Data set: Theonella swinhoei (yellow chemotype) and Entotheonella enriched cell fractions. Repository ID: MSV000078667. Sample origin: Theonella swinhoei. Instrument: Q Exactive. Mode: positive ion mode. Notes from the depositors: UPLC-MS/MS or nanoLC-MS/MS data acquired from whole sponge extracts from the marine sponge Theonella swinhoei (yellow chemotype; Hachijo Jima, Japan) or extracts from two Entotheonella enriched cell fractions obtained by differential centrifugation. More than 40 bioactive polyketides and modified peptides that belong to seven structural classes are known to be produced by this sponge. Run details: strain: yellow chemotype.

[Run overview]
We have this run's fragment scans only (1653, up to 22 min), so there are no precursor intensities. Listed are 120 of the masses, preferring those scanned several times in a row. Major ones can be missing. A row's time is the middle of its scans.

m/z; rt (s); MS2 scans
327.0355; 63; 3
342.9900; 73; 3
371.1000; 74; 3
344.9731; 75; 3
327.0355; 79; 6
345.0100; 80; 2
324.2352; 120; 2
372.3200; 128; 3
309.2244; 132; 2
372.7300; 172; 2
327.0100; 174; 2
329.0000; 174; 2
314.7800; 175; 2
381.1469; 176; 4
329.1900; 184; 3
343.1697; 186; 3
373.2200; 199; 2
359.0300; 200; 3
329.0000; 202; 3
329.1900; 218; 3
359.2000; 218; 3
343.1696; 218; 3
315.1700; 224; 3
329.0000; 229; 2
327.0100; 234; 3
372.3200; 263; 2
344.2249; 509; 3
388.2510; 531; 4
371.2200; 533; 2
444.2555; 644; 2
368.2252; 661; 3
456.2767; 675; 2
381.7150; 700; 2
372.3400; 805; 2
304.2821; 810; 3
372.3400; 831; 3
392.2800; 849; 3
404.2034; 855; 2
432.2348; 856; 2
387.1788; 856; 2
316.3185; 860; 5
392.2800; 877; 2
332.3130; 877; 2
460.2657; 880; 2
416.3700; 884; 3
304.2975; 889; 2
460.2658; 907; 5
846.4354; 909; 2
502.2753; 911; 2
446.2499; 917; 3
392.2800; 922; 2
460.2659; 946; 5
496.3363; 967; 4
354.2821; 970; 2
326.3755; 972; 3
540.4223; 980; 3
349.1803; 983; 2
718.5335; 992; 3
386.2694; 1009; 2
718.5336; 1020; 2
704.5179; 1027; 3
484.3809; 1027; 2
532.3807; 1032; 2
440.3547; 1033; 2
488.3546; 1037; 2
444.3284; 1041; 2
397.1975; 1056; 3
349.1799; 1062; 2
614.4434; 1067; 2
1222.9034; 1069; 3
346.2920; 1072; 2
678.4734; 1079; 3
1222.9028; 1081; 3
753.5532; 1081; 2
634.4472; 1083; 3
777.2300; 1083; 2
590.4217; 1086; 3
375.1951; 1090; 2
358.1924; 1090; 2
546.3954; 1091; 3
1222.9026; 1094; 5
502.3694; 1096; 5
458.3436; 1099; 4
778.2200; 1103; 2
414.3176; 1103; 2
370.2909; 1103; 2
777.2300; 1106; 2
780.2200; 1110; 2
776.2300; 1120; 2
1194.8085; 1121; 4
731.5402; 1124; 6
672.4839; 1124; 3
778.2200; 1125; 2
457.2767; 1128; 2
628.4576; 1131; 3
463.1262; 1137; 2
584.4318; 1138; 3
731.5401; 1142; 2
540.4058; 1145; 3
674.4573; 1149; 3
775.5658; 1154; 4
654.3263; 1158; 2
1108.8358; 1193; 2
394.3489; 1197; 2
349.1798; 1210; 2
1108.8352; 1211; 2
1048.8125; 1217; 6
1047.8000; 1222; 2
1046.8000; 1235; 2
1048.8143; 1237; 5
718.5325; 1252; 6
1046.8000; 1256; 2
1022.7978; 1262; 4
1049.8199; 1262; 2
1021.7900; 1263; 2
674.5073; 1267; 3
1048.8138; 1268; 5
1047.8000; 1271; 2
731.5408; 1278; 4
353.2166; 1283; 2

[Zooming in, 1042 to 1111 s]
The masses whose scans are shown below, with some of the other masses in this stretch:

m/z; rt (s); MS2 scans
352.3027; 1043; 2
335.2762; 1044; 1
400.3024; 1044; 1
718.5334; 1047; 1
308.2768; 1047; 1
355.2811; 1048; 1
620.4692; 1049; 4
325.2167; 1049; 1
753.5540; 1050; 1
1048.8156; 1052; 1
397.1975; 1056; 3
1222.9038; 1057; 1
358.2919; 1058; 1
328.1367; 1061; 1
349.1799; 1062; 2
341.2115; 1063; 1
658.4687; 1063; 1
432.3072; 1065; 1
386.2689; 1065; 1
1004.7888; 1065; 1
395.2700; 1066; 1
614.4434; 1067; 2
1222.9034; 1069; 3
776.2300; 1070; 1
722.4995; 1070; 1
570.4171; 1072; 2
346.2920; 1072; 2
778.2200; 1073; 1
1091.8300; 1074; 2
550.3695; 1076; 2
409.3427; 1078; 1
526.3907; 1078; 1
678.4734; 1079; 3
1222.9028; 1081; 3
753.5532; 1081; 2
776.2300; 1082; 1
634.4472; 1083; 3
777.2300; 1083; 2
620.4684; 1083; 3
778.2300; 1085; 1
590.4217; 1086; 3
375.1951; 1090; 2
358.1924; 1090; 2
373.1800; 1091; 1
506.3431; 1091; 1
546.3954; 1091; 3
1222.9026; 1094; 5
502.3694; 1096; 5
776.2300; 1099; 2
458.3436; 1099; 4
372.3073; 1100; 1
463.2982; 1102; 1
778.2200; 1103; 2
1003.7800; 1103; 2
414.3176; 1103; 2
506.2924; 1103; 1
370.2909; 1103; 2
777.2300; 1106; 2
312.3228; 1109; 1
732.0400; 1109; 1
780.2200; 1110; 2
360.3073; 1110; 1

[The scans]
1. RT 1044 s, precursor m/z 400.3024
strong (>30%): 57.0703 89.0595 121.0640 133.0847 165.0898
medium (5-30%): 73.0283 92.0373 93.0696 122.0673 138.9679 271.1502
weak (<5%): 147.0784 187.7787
Likely Triton X-45(n=4), CC(C)(C)CC(C)(C)c1ccc(OCCOCCOCCOCCO)cc1 (C22H38O5, [M+NH4]+). Likely class: Benzene and substituted derivatives.
Peaks:
- 57.0703: C4H9+ (*C(C)(C)C)
- 73.0283: C3H5O2+
- 93.0696: C7H9+
- 121.0640: C8H9O+
- 165.0898: C10H13O2+
Possible structures for C22H38O5 [M+NH4]+ (probability):
- Triton X-45(n=4), CC(C)(C)CC(C)(C)c1ccc(OCCOCCOCCOCCO)cc1 (0.72)
- none of these (0.28)

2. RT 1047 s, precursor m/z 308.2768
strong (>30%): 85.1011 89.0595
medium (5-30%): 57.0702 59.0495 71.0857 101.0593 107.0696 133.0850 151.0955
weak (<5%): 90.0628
C16H38NO4+; most likely C16H34O4 as [M+NH4]+. No structure assigned. Likely class: Organooxygen compounds.
Peaks:
- 57.0702: C4H9+
- 59.0495: C3H7O+
- 71.0857: C5H11+
- 85.1011: C6H13+
- 101.0593: C5H9O2+
- 107.0696: C4H11O3+
- 151.0955: C6H15O4+
Possible structures for C16H34O4 [M+NH4]+ (probability):
- 2-[2-(2-decoxyethoxy)ethoxy]ethanol, CCCCCCCCCCOCCOCCOCCO (0.48)
- none of these (0.52)

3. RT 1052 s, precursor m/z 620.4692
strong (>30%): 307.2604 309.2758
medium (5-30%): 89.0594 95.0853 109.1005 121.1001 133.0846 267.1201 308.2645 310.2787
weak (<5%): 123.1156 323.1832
C33H66NO9+; most likely C33H62O9 as [M+NH4]+. No structure assigned.
Peaks:
- 95.0853: C7H11+
- 109.1005: C8H13+
- 121.1001: C9H13+
- 123.1156: C9H15+
- 267.1201: C14H19O5+
- 307.2604: C20H35O2+
- 309.2758: C20H37O2+
- 323.1832: C18H27O5+
Possible structures for C33H62O9 [M+NH4]+ (probability):
- CCCCCCCCC=CCCCCCCCC(=O)OCCOCC(OCCO)C1CCC(OCCO)C1OCCO (0.11)
- none of these (0.89)

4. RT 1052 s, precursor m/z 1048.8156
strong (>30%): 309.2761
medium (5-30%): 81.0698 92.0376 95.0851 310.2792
C58H114NO14+; most likely C58H110O14 as [M+NH4]+. No structure assigned. This scan alone may not settle the call.
Peaks:
- 81.0698: C6H9+
- 95.0851: C7H11+
- 309.2761: C20H37O2+
Possible structures for C58H110O14 [M+NH4]+ (probability):
- CCCCCCCCC=CCCCCCCCC(=O)OCCOCCOCCOCCOCCOCCOCCOCCOCCOCCOCCOC(=O)CCCCCCCC=CCCCCCCCC (in silico) (0.16)
- none of these (0.84)

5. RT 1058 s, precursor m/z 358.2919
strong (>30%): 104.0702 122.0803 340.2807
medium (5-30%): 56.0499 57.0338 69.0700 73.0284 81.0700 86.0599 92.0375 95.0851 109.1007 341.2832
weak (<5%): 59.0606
Composition C20H40NO4+; not identified further.
Peaks:
- 56.0499: C3H6N+
- 57.0338: C3H5O+
- 69.0700: C5H9+
- 73.0284: C3H5O2+
- 81.0700: C6H9+
- 86.0599: C4H8NO+
- 95.0851: C7H11+
- 104.0702: C4H10NO2+
- 109.1007: C8H13+
- 122.0803: C4H12NO3+
- 340.2807: C20H38NO3+ (loss of H2O)

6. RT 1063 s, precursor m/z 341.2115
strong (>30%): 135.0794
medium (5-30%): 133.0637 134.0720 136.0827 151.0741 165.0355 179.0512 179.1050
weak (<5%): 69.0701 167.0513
Best ion formula, uncertain: C19H33O3S+.
Peaks:
- 69.0701: C5H9+
- 133.0637: C9H9O+
- 135.0794: C9H11O+
- 151.0741: C9H11O2+
- 165.0355: C9H9OS+
- 167.0513: C9H11OS+
- 179.0512: C10H11OS+
- 179.1050: C11H15O2+

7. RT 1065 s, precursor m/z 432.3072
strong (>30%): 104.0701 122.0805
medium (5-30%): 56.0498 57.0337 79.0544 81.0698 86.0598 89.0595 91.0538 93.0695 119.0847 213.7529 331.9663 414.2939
Composition C26H42NO4+; not identified further.
Peaks:
- 56.0498: C3H6N+
- 57.0337: C3H5O+
- 79.0544: C6H7+
- 81.0698: C6H9+
- 86.0598: C4H8NO+
- 91.0538: C7H7+
- 93.0695: C7H9+
- 104.0701: C4H10NO2+
- 119.0847: C9H11+
- 122.0805: C4H12NO3+

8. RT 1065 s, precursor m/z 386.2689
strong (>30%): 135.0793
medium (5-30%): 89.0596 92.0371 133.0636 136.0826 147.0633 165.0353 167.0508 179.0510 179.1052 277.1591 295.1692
Candidate ion formulas, none certain: C21H40NO3S+ 0.69. Top candidate: [M+H]+ of C21H39NO3S. Under C21H40NO3S+: assigned product ions: 179.1052 C11H15O2+, 179.0510 C10H11OS+, 167.0508 C9H11OS+, 165.0353 C9H9OS+, 135.0793 C9H11O+, 133.0636 C9H9O+.

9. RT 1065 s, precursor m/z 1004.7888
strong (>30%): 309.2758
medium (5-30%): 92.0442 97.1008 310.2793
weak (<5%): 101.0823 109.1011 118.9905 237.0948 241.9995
C56H110NO13+; most likely C56H106O13 as [M+NH4]+. No structure assigned.
Peaks:
- 97.1008: C7H13+
- 109.1011: C8H13+
- 237.0948: C9H17O7+
- 309.2758: C20H37O2+
Possible structures for C56H106O13 [M+NH4]+ (probability):
- CCCCCCCCC=CCCCCCCCC(=O)OCCOCCOCCOCCOCCOCCOCCOCCOCCOCCOC(=O)CCCCCCCC=CCCCCCCCC (in silico) (0.14)
- none of these (0.86)

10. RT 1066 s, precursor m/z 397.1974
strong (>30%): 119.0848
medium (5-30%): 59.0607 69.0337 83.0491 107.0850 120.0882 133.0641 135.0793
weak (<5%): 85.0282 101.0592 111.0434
Composition C24H29O5+; not identified further.
Peaks:
- 69.0337: C4H5O+
- 83.0491: C5H7O+
- 85.0282: C4H5O2+
- 101.0592: C5H9O2+
- 107.0850: C8H11+
- 111.0434: C6H7O2+
- 119.0848: C9H11+
- 133.0641: C9H9O+
- 135.0793: C9H11O+
Possible structures for C24H30O6 [M+H-H2O]+ (probability):
- Dimethyldibenzylidene sorbitol, Cc1ccc(C2OC3COC(c4ccc(C)c(C)c4)OC3C(C(O)CO)O2)cc1C (0.21)
- Cc1ccc(C)c(C2OC3COC(c4cc(C)ccc4C)OC3C(C(O)CO)O2)c1 (0.07)
- none of these (0.72)

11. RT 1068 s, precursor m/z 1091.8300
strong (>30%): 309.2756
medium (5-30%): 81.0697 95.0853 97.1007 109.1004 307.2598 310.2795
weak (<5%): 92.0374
Small ions: 109.1004 C8H13+, 97.1007 C7H13+, 95.0853 C7H11+, 81.0697 C6H9+.

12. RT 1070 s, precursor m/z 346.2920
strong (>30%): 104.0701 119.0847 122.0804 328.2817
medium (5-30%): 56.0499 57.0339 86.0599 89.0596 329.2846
C19H40NO4+; most likely C19H39NO4 as [M+H]+. No structure assigned. Likely class: Fatty Acyls.
Peaks:
- 56.0499: C3H6N+
- 57.0339: C3H5O+
- 86.0599: C4H8NO+
- 104.0701: C4H10NO2+
- 119.0847: C9H11+
- 122.0804: C4H12NO3+
- 328.2817: C19H38NO3+ (loss of H2O)
Possible structures for C19H39NO4 [M+H]+ (probability):
- CCCCCCCCCCCCCCC(=O)NC(CO)(CO)CO (0.17)
- CCCCCCCCCCCCCCC(=O)OCC(N)(CO)CO (in silico) (0.10)
- [bis(2-hydroxyethyl)amino] pentadecanoate, CCCCCCCCCCCCCCC(=O)ON(CCO)CCO (0.10)
- none of these (0.63)

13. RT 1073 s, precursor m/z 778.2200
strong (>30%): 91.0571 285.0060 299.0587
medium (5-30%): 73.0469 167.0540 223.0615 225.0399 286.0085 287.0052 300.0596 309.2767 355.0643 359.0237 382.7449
Likely siloxane background ion.

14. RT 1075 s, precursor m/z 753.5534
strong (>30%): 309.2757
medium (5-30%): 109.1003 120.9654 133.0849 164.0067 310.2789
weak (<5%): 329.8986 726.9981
Small ions: 133.0849 C6H13O3+, 109.1003 C8H13+.

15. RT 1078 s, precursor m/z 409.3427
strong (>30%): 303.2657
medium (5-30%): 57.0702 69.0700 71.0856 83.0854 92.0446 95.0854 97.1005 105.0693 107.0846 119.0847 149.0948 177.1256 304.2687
Candidate ion formulas, none certain: C29H45O+ 0.80. Under C29H45O+: fragment formulas: 303.2657 C21H35O+, 177.1256 C12H17O+, 149.0948 C10H13O+, 119.0847 C9H11+, 107.0846 C8H11+, 105.0693 C8H9+, 97.1005 C7H13+, 95.0854 C7H11+, 83.0854 C6H11+, 71.0856 C5H11+, 69.0700 C5H9+, 57.0702 C4H9+.

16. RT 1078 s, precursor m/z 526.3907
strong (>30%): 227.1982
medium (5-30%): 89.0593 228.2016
C26H56NO9+; most likely C26H52O9 as [M+NH4]+. No structure assigned.
Peaks:
- 89.0593: C4H9O2+
- 227.1982: C14H27O2+
Possible structures for C26H52O9 [M+NH4]+ (probability):
- CCCCCCCCCCCC(=O)OCCOCCOCCOCCOCCOCCOCCO (0.53)
- none of these (0.47)

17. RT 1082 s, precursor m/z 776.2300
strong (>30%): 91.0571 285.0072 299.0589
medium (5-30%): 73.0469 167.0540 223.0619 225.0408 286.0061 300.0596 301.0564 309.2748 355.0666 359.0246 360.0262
Likely siloxane background ion.

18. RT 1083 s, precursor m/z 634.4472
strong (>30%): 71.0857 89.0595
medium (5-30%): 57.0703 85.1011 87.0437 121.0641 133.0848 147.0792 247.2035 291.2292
Level 2: Nonoxynol-9 | C33H60O10 | [M+NH4]+ | CCCCCCCCCc1ccc(OCCOCCOCCOCCOCCOCCOCCOCCOCCO)cc1. Class: Benzenoids / Phenol ethers.
Peaks:
- 57.0703: C4H9+ (*CCCC)
- 71.0857: C5H11+ (*CCCCC)
- 85.1011: C6H13+ (*CCCCCC)
- 87.0437: C4H7O2+
- 89.0595: C4H9O2+ (*CCOCCO)
- 121.0641: C8H9O+
- 133.0848: C6H13O3+ (*CCOCCOCCO)
- 147.0792: C10H11O+
- 247.2035: C17H27O+ (*CCOc1ccc(CCCCCCCCC)cc1)
- 291.2292: C19H31O2+ (*CCOCCOc1ccc(CCCCCCCCC)cc1)

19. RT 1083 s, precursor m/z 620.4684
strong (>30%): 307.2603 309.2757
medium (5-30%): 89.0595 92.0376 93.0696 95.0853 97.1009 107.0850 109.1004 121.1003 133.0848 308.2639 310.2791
C33H66NO9+; most likely C33H62O9 as [M+NH4]+. No structure assigned.
Peaks:
- 93.0696: C7H9+
- 95.0853: C7H11+
- 97.1009: C7H13+
- 107.0850: C8H11+
- 109.1004: C8H13+
- 121.1003: C9H13+
- 307.2603: C20H35O2+
- 309.2757: C20H37O2+
Possible structures for C33H62O9 [M+NH4]+ (probability):
- CCCCCCCCC=CCCCCCCCC(=O)OCCOCC(OCCO)C1CCC(OCCO)C1OCCO (0.11)
- none of these (0.89)

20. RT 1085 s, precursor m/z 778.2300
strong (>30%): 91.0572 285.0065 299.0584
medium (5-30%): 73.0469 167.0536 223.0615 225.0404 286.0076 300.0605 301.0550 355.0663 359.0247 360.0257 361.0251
Likely siloxane background ion.

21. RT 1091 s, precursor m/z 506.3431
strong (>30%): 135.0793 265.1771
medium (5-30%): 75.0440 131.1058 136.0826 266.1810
C29H48NO6+; most likely C29H44O6 as [M+NH4]+. No structure assigned. Likely class: Benzene and substituted derivatives.
Peaks:
- 75.0440: C3H7O2+
- 131.1058: C7H15O2+
- 135.0793: C9H11O+
- 265.1771: C16H25O3+

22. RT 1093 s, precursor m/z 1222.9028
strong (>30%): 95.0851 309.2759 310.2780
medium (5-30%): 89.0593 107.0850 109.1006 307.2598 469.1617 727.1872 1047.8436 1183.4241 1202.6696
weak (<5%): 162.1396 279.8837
C66H128NO18+; most likely C33H62O9 as [2M+NH4]+. No structure assigned. This ion alone may not settle the call.
Peaks:
- 95.0851: C7H11+
- 107.0850: C8H11+
- 109.1006: C8H13+
- 307.2598: C20H35O2+
- 309.2759: C20H37O2+
- 469.1617: C29H25O6+

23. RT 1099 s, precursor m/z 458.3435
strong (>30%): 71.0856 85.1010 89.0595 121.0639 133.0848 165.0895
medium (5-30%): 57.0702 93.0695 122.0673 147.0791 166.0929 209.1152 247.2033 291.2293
[M+NH4]+ of C25H44O6; a weak lead is CCCCCCCCCc1ccc(OCCOCCOCCOCCOCCO)cc1 or something close to it. Likely class: Benzene and substituted derivatives.
Peaks:
- 57.0702: C4H9+
- 71.0856: C5H11+
- 85.1010: C6H13+
- 93.0695: C7H9+
- 121.0639: C8H9O+
- 147.0791: C10H11O+
- 165.0895: C10H13O2+
- 209.1152: C12H17O3+
- 247.2033: C17H27O+
Possible structures for C25H44O6 [M+NH4]+ (probability):
- CCCCCCCCCc1ccc(OCCOCCOCCOCCOCCO)cc1 (0.17)
- CCCCCCC(C)(C)c1ccc(OCCOCCOCCOCCOCCO)cc1 (0.13)
- none of these (0.70)

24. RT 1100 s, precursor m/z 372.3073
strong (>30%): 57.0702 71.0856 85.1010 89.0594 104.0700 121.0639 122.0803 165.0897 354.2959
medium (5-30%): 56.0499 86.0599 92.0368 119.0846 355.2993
Composition C21H42NO4+; not identified further.
Peaks:
- 56.0499: C3H6N+
- 57.0702: C4H9+
- 71.0856: C5H11+
- 85.1010: C6H13+
- 86.0599: C4H8NO+
- 104.0700: C4H10NO2+
- 119.0846: C9H11+
- 121.0639: C8H9O+
- 122.0803: C4H12NO3+
- 165.0897: C10H13O2+

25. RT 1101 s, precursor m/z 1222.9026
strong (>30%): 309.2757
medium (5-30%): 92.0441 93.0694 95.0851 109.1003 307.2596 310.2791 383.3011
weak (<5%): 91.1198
C66H128NO18+; most likely C33H62O9 as [2M+NH4]+. No structure assigned. This ion alone may not settle the call.
Peaks:
- 93.0694: C7H9+
- 95.0851: C7H11+
- 109.1003: C8H13+
- 307.2596: C20H35O2+
- 309.2757: C20H37O2+

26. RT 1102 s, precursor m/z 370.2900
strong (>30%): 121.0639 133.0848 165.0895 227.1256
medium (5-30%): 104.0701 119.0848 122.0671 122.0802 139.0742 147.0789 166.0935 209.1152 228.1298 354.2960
Best ion formula, uncertain: C21H40NO4+. This scan alone may not settle the call.
Peaks:
- 119.0848: C9H11+
- 121.0639: C8H9O+
- 139.0742: C8H11O2+
- 147.0789: C10H11O+
- 165.0895: C10H13O2+
- 227.1256: C12H19O4+

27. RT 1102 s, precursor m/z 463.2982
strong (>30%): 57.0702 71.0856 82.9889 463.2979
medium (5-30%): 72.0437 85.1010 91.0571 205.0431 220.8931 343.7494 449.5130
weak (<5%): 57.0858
Elutes with scan 23, and the two masses fit one molecule, C25H44O6, as [M+NH4]+ there and [M+Na]+ here. [M+Na]+ of C25H44O6; a weak lead is CCCCCCCCCc1ccc(OCCOCCOCCOCCOCCO)cc1 or something close to it. This ion alone may not settle the call.
Peaks:
- 57.0702: C4H9+
- 71.0856: C5H11+
- 85.1010: C6H13+
- 463.2979: C25H44NaO6+ precursor

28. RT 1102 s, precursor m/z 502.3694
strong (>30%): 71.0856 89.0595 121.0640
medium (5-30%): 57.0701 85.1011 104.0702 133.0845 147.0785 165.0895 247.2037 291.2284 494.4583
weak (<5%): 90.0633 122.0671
[M+NH4]+ of C27H48O7; a weak lead is CCCCCCCCCc1ccc(OCCOCCOCCOCCOCCOCCO)cc1 or something close to it. Likely class: Phenol ethers.
Peaks:
- 57.0701: C4H9+
- 71.0856: C5H11+
- 85.1011: C6H13+
- 121.0640: C8H9O+
- 147.0785: C10H11O+
- 165.0895: C10H13O2+
- 247.2037: C17H27O+
Possible structures for C27H48O7 [M+NH4]+ (probability):
- CCCCCCCCCc1ccc(OCCOCCOCCOCCOCCOCCO)cc1 (0.41)
- CCCCCCC(C)(C)c1ccc(OCCOCCOCCOCCOCCOCCO)cc1 (0.15)
- CCCCCCCCCc1ccccc1OCCOCCOCCOCCOCCOCCO (0.05)
- none of these (0.39)

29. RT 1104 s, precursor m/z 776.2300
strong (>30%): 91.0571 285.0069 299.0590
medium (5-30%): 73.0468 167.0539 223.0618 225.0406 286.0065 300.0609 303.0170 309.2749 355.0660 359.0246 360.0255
Likely siloxane background ion.

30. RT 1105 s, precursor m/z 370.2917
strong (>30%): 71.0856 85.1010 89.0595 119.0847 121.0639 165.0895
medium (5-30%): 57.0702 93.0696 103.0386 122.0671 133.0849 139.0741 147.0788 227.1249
C21H40NO4+; most likely C21H36O4 as [M+NH4]+. No structure assigned.
Peaks:
- 57.0702: C4H9+
- 71.0856: C5H11+
- 85.1010: C6H13+
- 93.0696: C7H9+
- 103.0386: C4H7O3+
- 119.0847: C9H11+
- 121.0639: C8H9O+
- 139.0741: C8H11O2+
- 147.0788: C10H11O+
- 165.0895: C10H13O2+

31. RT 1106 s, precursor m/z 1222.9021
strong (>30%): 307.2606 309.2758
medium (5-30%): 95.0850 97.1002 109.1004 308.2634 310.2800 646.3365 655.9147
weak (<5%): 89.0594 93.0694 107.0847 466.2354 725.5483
C66H128NO18+; most likely C33H62O9 as [2M+NH4]+. No structure assigned. This ion alone may not settle the call.
Peaks:
- 93.0694: C7H9+
- 95.0850: C7H11+
- 97.1002: C7H13+
- 107.0847: C8H11+
- 109.1004: C8H13+
- 307.2606: C20H35O2+
- 309.2758: C20H37O2+
- 466.2354: C31H32NO3+
- 725.5483: C42H77O9+

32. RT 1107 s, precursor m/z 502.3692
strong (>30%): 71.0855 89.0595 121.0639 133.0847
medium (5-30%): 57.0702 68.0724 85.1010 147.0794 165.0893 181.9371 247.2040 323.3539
[M+NH4]+ of C27H48O7; a weak lead is CCCCCCCCCc1ccc(OCCOCCOCCOCCOCCOCCO)cc1 or something close to it.
Peaks:
- 57.0702: C4H9+
- 71.0855: C5H11+
- 85.1010: C6H13+
- 121.0639: C8H9O+
- 147.0794: C10H11O+
- 165.0893: C10H13O2+
- 247.2040: C17H27O+
Possible structures for C27H48O7 [M+NH4]+ (probability):
- CCCCCCCCCc1ccc(OCCOCCOCCOCCOCCOCCO)cc1 (0.41)
- CCCCCCC(C)(C)c1ccc(OCCOCCOCCOCCOCCOCCO)cc1 (0.15)
- CCCCCCCCCc1ccccc1OCCOCCOCCOCCOCCOCCO (0.05)
- none of these (0.39)

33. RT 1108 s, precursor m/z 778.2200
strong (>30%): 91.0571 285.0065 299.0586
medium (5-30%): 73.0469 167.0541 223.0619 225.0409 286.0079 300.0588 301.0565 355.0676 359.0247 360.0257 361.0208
Likely siloxane background ion.

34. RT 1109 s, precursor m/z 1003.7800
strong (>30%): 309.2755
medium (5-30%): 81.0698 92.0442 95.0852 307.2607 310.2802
Small ions: 95.0852 C7H11+, 81.0698 C6H9+.

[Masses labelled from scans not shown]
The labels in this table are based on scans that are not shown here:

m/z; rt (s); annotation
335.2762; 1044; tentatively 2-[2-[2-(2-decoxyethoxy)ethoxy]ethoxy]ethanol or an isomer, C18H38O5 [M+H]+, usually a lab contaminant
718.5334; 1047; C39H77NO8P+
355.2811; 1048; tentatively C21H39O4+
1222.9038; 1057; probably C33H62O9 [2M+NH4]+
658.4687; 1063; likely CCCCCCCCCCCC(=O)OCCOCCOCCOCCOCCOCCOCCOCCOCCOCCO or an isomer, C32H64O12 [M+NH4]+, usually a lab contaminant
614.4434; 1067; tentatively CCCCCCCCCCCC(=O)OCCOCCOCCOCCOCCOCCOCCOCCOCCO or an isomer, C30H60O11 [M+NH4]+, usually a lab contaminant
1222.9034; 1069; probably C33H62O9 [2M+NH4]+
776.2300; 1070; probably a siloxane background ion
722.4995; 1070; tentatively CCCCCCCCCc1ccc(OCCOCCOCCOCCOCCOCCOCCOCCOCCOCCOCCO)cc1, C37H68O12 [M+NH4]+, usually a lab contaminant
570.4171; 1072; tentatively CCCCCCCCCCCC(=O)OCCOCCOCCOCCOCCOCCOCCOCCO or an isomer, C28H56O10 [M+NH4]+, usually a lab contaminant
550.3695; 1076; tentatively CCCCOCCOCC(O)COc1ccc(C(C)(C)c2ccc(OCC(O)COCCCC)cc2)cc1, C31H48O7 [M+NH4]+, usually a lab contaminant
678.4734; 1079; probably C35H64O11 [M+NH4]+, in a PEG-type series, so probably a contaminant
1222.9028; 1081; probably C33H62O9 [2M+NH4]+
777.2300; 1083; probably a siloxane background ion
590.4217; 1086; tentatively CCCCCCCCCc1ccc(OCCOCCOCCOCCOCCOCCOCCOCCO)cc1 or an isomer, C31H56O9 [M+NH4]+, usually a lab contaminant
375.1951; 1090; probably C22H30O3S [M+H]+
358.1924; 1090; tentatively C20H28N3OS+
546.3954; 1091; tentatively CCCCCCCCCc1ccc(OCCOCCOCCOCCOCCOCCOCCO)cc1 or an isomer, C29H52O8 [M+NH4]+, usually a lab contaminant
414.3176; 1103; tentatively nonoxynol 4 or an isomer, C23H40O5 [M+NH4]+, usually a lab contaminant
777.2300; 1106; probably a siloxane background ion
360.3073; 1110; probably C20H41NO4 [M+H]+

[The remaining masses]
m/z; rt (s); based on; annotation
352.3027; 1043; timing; probably [M+NH4]+ of the molecule that gives 335.2762 (C18H38O5), usually a lab contaminant
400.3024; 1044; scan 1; likely Triton X-45(n=4), C22H38O5 [M+NH4]+, usually a lab contaminant
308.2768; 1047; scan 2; probably C16H34O4 [M+NH4]+, in a PEG-type series, so probably a contaminant
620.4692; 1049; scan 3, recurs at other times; probably C33H62O9 [M+NH4]+ (perhaps background, or a peak's tail)
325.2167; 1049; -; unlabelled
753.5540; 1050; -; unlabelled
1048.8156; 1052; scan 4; probably C58H110O14 [M+NH4]+
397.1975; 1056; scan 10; C24H29O5+
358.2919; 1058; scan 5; C20H40NO4+
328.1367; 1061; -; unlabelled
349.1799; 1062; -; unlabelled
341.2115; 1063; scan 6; tentatively C19H33O3S+
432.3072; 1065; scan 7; C26H42NO4+
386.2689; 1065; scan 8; unlabelled
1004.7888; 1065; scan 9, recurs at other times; probably C56H106O13 [M+NH4]+ (perhaps background, or a peak's tail)
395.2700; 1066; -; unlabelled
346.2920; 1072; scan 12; probably C19H39NO4 [M+H]+
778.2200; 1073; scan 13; probably a siloxane background ion
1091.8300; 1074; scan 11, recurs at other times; unlabelled (perhaps background, or a peak's tail)
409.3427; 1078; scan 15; unlabelled
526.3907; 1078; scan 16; probably C26H52O9 [M+NH4]+
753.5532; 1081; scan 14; unlabelled
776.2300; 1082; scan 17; probably a siloxane background ion
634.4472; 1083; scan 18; putatively Nonoxynol-9, C33H60O10 [M+NH4]+, usually a lab contaminant
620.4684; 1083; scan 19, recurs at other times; probably C33H62O9 [M+NH4]+ (perhaps background, or a peak's tail)
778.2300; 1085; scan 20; probably a siloxane background ion
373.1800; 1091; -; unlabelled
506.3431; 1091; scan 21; probably C29H44O6 [M+NH4]+
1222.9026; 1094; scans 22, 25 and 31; probably C33H62O9 [2M+NH4]+
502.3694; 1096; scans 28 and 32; tentatively CCCCCCCCCc1ccc(OCCOCCOCCOCCOCCOCCO)cc1 or an isomer, C27H48O7 [M+NH4]+, usually a lab contaminant
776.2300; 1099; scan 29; probably a siloxane background ion
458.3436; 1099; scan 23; tentatively CCCCCCCCCc1ccc(OCCOCCOCCOCCOCCO)cc1 or an isomer, C25H44O6 [M+NH4]+, usually a lab contaminant
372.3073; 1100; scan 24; C21H42NO4+
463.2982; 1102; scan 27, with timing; probably [M+Na]+ of the molecule that gives 458.3436 (tentatively CCCCCCCCCc1ccc(OCCOCCOCCOCCOCCO)cc1 or an isomer), usually a lab contaminant
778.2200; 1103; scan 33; probably a siloxane background ion
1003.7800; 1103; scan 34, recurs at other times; unlabelled (perhaps background, or a peak's tail)
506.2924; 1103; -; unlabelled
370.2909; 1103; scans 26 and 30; probably C21H36O4 [M+NH4]+, in a PEG-type series, so probably a contaminant
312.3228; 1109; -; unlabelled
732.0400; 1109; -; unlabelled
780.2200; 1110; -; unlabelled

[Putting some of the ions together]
- At 1044 s, 2 masses probably come from one molecule, tentatively 2-[2-[2-(2-decoxyethoxy)ethoxy]ethoxy]ethanol or an isomer (C18H38O5), usually a lab contaminant: 335.2762 [M+H]+ and 352.3027 [M+NH4]+.
- At 1099 s, 2 masses probably come from one molecule, tentatively CCCCCCCCCc1ccc(OCCOCCOCCOCCOCCO)cc1 or an isomer (C25H44O6), usually a lab contaminant: 458.3436 [M+NH4]+ and 463.2982 [M+Na]+.